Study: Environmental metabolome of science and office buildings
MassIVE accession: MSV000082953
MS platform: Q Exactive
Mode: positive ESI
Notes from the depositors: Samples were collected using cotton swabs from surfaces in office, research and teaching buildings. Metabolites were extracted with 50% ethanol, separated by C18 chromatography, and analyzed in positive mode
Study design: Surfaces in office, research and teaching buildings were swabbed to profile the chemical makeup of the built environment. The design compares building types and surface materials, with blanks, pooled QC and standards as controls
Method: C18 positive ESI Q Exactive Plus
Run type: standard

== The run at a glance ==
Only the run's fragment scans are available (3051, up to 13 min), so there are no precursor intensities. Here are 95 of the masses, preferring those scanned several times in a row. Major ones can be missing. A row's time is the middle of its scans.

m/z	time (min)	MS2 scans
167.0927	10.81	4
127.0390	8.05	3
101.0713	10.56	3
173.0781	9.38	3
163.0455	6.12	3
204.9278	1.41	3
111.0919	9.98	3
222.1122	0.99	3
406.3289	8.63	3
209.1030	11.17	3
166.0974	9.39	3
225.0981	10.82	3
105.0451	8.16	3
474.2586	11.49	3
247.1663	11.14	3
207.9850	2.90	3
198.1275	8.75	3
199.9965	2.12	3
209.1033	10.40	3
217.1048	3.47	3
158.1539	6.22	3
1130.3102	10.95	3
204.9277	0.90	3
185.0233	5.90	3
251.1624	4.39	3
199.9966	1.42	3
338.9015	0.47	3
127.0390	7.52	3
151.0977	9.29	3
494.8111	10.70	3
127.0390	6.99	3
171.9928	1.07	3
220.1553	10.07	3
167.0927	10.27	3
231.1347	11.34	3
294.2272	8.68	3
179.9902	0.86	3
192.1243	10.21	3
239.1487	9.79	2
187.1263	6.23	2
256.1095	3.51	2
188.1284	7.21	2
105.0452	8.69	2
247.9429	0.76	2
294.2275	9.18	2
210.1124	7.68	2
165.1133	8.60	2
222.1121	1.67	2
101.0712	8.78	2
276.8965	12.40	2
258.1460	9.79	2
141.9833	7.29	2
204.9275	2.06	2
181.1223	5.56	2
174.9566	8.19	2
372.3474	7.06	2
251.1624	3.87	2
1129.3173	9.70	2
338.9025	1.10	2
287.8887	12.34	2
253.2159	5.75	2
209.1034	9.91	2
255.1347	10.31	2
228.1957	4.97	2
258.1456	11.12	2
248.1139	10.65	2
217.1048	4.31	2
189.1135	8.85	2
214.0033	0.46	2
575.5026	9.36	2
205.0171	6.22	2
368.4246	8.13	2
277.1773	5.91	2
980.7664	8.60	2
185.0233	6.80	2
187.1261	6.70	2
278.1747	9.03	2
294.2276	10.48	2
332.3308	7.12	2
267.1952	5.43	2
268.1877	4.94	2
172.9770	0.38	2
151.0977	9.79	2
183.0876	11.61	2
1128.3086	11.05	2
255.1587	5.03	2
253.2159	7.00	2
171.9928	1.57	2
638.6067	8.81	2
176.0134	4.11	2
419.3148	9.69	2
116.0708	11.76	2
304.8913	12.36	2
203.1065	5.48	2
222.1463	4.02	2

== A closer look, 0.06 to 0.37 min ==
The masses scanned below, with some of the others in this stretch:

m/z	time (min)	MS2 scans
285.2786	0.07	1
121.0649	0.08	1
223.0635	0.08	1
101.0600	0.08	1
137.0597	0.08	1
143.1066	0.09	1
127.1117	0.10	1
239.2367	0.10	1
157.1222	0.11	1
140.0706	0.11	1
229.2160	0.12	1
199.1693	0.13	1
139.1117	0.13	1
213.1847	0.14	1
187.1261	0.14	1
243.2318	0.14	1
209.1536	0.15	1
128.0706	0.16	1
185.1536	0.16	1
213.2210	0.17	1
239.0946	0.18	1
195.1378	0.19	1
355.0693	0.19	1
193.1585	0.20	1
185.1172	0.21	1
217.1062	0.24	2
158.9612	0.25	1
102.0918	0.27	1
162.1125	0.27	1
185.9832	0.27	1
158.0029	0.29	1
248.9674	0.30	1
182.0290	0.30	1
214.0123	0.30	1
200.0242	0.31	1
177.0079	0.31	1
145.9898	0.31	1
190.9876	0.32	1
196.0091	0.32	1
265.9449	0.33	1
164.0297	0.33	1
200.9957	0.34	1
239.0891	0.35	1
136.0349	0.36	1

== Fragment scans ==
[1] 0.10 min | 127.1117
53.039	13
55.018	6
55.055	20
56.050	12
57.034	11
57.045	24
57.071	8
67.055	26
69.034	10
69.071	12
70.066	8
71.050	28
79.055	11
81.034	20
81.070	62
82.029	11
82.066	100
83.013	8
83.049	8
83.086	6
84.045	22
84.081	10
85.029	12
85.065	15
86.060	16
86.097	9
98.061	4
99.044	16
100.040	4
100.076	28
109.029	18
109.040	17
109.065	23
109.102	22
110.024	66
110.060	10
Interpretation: C8H15O+; most likely C8H14O as [M+H]+. No structure assigned.

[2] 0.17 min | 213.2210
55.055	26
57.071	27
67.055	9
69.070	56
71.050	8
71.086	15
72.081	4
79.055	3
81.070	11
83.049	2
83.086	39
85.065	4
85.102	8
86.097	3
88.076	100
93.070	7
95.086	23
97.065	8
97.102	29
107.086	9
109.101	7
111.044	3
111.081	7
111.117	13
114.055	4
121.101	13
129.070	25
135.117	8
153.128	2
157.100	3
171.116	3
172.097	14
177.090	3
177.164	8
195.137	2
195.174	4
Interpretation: C14H29O+; most likely C14H28O as [M+H]+. No structure assigned. (p = 0.89).
Peak assignments:
  m/z 111.117 C8H15+ (C6H14O lost)
  m/z 109.101 C8H13+
  m/z 97.102 C7H13+ (C7H16O lost)
  m/z 95.086 C7H11+
  m/z 85.102 C6H13+ (C8H16O lost)
  m/z 85.065 C5H9O+ (C9H20 lost)
  m/z 83.086 C6H11+ (C8H18O lost)
  m/z 81.070 C6H9+
  m/z 71.086 C5H11+ (C9H18O lost)
  m/z 71.050 C4H7O+ (C10H22 lost)
  m/z 69.070 C5H9+ (C9H20O lost)
  m/z 67.055 C5H7+
  m/z 57.071 C4H9+ (C10H20O lost)
  m/z 55.055 C4H7+ (C10H22O lost)

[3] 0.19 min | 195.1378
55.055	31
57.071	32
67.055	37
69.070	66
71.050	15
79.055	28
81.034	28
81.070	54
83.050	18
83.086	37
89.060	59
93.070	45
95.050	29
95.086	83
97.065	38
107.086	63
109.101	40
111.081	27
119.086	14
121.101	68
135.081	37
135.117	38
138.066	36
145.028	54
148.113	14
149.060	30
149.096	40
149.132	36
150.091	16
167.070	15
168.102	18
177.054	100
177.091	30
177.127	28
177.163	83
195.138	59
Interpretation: Ion formula C12H19O2+; adduct and structure open. (p = 1.00).
Peak assignments:
  m/z 195.138 C12H19O2+ precursor
  m/z 177.127 C12H17O+ (H2O lost)
  m/z 149.132 C11H17+ (CH2O2 lost)
  m/z 149.096 C10H13O+ (C2H6O lost)
  m/z 135.117 C10H15+ (C2H4O2 lost)
  m/z 135.081 C9H11O+ (C3H8O lost)
  m/z 121.101 C9H13+ (C3H6O2 lost)
  m/z 119.086 C9H11+ (C3H8O2 lost)
  m/z 111.081 C7H11O+ (C5H8O lost)
  m/z 109.101 C8H13+ (C4H6O2 lost)
  m/z 107.086 C8H11+ (C4H8O2 lost)
  m/z 97.065 C6H9O+ (C6H10O lost)
  m/z 95.086 C7H11+ (C5H8O2 lost)
  m/z 95.050 C6H7O+ (C6H12O lost)
  m/z 93.070 C7H9+ (C5H10O2 lost)
  m/z 83.086 C6H11+ (C6H8O2 lost)
  m/z 83.050 C5H7O+ (C7H12O lost)
  m/z 81.070 C6H9+ (C6H10O2 lost)
  m/z 81.034 C5H5O+ (C7H14O lost)
  m/z 79.055 C6H7+ (C6H12O2 lost)
  m/z 71.050 C4H7O+ (C8H12O lost)
  m/z 69.070 C5H9+ (C7H10O2 lost)
  m/z 67.055 C5H7+ (C7H12O2 lost)
  m/z 57.071 C4H9+ (C8H10O2 lost)
  m/z 55.055 C4H7+ (C8H12O2 lost)
Structure candidates for C12H18O2 [M+H]+, most likely first:
  0.06 C=C(C)C1CC=C(C)C(OC(C)=O)C1
  0.94 none of these

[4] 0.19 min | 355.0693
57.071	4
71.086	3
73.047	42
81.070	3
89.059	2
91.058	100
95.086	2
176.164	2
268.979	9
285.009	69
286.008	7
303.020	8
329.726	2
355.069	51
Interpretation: Reads as siloxane background ion. (p = 0.95)

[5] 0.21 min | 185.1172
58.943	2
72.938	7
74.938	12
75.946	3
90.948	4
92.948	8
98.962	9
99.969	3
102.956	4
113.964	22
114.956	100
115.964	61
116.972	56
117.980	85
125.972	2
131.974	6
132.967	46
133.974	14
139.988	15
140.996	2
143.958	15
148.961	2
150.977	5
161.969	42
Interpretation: Best ion formula, uncertain: C10H17O3+. This ion alone may not settle the call. Much of the strong signal is not assigned to this ion.

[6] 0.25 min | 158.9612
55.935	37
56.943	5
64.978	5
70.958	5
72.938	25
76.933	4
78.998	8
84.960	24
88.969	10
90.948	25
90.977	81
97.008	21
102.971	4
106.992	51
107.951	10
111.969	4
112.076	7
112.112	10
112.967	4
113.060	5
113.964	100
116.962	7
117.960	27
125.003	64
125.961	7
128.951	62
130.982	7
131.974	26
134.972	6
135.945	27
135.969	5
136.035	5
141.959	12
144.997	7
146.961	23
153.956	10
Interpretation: Reads as inorganic or metal-containing ion. (p = 0.80)

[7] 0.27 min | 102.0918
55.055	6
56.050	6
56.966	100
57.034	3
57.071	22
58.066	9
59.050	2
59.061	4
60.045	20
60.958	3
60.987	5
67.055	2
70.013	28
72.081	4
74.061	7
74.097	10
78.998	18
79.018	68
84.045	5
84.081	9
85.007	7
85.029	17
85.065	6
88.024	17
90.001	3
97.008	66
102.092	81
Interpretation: Ion formula C5H12NO+; adduct and structure open. Much of the strong signal is not assigned to this ion.

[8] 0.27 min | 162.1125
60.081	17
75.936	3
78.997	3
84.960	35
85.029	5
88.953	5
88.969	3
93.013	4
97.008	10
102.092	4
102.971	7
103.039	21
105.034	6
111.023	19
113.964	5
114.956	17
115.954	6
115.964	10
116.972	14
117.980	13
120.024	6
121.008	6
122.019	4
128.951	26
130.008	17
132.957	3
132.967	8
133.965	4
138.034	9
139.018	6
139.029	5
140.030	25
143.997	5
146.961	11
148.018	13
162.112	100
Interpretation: Best ion formula, uncertain: C7H16NO3+. Much of the strong signal is not assigned to this ion.

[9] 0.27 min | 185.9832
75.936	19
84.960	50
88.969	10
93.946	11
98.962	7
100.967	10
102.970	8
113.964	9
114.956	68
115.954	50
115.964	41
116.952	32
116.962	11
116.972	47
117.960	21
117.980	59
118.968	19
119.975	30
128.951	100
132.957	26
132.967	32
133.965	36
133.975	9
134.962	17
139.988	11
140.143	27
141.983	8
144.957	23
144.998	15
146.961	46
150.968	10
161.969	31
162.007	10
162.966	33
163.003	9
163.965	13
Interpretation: Reads as inorganic or metal-containing ion. (p = 0.80)

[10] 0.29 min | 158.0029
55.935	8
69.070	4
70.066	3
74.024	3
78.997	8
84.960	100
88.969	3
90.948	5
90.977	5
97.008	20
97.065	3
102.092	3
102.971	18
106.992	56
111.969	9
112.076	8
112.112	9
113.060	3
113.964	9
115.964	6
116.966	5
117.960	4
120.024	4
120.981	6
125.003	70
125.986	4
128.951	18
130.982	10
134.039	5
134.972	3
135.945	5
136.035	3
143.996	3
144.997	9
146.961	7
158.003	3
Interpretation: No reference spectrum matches. Formula: undetermined.

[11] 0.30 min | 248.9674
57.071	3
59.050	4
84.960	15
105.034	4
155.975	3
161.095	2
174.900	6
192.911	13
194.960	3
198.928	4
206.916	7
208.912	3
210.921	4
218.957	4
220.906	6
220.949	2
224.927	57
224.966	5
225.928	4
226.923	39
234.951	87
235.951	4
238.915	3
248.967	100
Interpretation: Reads as inorganic or metal-containing ion. (p = 0.80)

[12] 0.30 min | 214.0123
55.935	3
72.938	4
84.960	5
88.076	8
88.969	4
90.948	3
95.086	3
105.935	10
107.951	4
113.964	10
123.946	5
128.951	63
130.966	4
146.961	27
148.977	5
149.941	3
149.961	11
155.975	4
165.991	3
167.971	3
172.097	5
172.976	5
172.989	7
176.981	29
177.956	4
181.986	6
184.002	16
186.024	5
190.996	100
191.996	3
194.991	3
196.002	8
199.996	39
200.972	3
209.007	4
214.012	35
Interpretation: Reads as inorganic or metal-containing ion. (p = 0.80)

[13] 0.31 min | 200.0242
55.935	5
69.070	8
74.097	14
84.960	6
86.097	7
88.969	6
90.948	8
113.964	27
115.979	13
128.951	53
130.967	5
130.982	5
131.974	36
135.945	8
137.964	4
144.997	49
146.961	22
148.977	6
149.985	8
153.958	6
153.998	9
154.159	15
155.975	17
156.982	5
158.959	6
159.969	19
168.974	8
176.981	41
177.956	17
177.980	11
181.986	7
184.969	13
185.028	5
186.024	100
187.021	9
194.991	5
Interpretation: Reads as inorganic or metal-containing ion. (p = 0.80)

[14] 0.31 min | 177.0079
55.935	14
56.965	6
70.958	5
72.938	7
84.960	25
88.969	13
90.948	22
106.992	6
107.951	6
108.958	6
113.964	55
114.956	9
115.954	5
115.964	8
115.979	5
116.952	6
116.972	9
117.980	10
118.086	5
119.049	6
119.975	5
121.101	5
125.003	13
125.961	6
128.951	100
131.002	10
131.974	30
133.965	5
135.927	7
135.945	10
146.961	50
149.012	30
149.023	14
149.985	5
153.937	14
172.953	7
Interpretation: Reads as inorganic or metal-containing ion. (p = 0.80)

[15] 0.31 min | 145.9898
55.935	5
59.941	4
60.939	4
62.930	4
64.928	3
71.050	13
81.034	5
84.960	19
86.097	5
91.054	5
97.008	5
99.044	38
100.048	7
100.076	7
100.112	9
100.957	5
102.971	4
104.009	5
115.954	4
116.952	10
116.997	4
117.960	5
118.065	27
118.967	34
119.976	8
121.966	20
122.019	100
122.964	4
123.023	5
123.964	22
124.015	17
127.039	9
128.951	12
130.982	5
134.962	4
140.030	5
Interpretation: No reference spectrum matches. Formula: undetermined.

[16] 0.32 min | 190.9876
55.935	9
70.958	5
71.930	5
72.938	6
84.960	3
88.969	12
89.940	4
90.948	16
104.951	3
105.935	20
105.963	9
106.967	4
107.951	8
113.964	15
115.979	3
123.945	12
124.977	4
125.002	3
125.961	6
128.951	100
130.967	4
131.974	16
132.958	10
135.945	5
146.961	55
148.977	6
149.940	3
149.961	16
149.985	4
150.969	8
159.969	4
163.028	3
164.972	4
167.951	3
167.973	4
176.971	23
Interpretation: Reads as inorganic or metal-containing ion. (p = 0.80)

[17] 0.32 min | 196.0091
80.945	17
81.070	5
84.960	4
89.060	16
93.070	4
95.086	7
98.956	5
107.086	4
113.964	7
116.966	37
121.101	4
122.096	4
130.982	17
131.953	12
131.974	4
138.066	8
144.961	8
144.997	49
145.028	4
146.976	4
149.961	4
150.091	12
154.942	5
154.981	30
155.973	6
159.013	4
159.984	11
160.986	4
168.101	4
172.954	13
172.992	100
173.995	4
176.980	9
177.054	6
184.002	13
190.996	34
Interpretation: Reads as inorganic or metal-containing ion. This scan alone may not settle the call. (p = 0.75)

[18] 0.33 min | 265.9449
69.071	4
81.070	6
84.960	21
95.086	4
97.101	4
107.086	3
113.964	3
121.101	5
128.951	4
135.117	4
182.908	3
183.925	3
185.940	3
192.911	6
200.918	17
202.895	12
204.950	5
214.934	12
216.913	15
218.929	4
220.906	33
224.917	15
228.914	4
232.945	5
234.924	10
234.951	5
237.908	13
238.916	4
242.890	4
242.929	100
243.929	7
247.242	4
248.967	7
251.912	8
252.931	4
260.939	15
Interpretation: Reads as inorganic or metal-containing ion. (p = 0.80)

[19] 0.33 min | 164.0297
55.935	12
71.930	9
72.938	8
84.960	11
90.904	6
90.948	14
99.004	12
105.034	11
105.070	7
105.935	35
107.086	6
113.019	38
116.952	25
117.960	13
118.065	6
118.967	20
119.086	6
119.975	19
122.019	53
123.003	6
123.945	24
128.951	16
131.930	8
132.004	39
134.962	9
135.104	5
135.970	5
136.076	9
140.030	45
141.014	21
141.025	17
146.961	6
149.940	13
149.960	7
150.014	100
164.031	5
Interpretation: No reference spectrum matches. Formula: undetermined. Losses from the precursor: CH4O to 132.004, C2H2O to 122.019.

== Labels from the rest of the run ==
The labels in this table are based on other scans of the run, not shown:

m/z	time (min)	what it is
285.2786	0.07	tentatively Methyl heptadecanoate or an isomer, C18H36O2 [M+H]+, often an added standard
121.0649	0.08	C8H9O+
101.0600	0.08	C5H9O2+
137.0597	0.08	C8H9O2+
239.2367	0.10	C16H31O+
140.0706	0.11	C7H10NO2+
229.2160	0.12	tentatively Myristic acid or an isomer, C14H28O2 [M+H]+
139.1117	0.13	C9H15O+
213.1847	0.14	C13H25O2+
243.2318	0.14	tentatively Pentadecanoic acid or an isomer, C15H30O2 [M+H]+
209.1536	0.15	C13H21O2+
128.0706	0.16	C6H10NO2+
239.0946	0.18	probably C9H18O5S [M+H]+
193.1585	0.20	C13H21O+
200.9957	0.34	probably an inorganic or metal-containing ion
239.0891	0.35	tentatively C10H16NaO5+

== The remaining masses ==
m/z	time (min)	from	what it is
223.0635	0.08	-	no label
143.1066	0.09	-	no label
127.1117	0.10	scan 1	probably C8H14O [M+H]+
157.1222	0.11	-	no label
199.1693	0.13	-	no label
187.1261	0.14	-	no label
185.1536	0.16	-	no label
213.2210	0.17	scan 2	probably C14H28O [M+H]+
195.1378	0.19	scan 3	C12H19O2+
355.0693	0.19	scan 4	probably a siloxane background ion
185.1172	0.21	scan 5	tentatively C10H17O3+ (the spectrum may be mixed)
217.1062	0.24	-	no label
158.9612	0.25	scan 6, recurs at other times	probably an inorganic or metal-containing ion (perhaps background, or a peak's tail)
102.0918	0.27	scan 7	probably C5H12NO+ (the spectrum may be mixed)
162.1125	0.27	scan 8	tentatively C7H16NO3+ (the spectrum may be mixed)
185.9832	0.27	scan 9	probably an inorganic or metal-containing ion
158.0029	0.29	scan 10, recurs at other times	no label (perhaps background, or a peak's tail)
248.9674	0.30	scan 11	probably an inorganic or metal-containing ion
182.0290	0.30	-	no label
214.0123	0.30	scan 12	probably an inorganic or metal-containing ion
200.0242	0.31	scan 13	probably an inorganic or metal-containing ion
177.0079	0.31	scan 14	probably an inorganic or metal-containing ion
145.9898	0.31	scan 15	no label
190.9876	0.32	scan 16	probably an inorganic or metal-containing ion
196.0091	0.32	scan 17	probably an inorganic or metal-containing ion
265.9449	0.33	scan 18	probably an inorganic or metal-containing ion
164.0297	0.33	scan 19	no label
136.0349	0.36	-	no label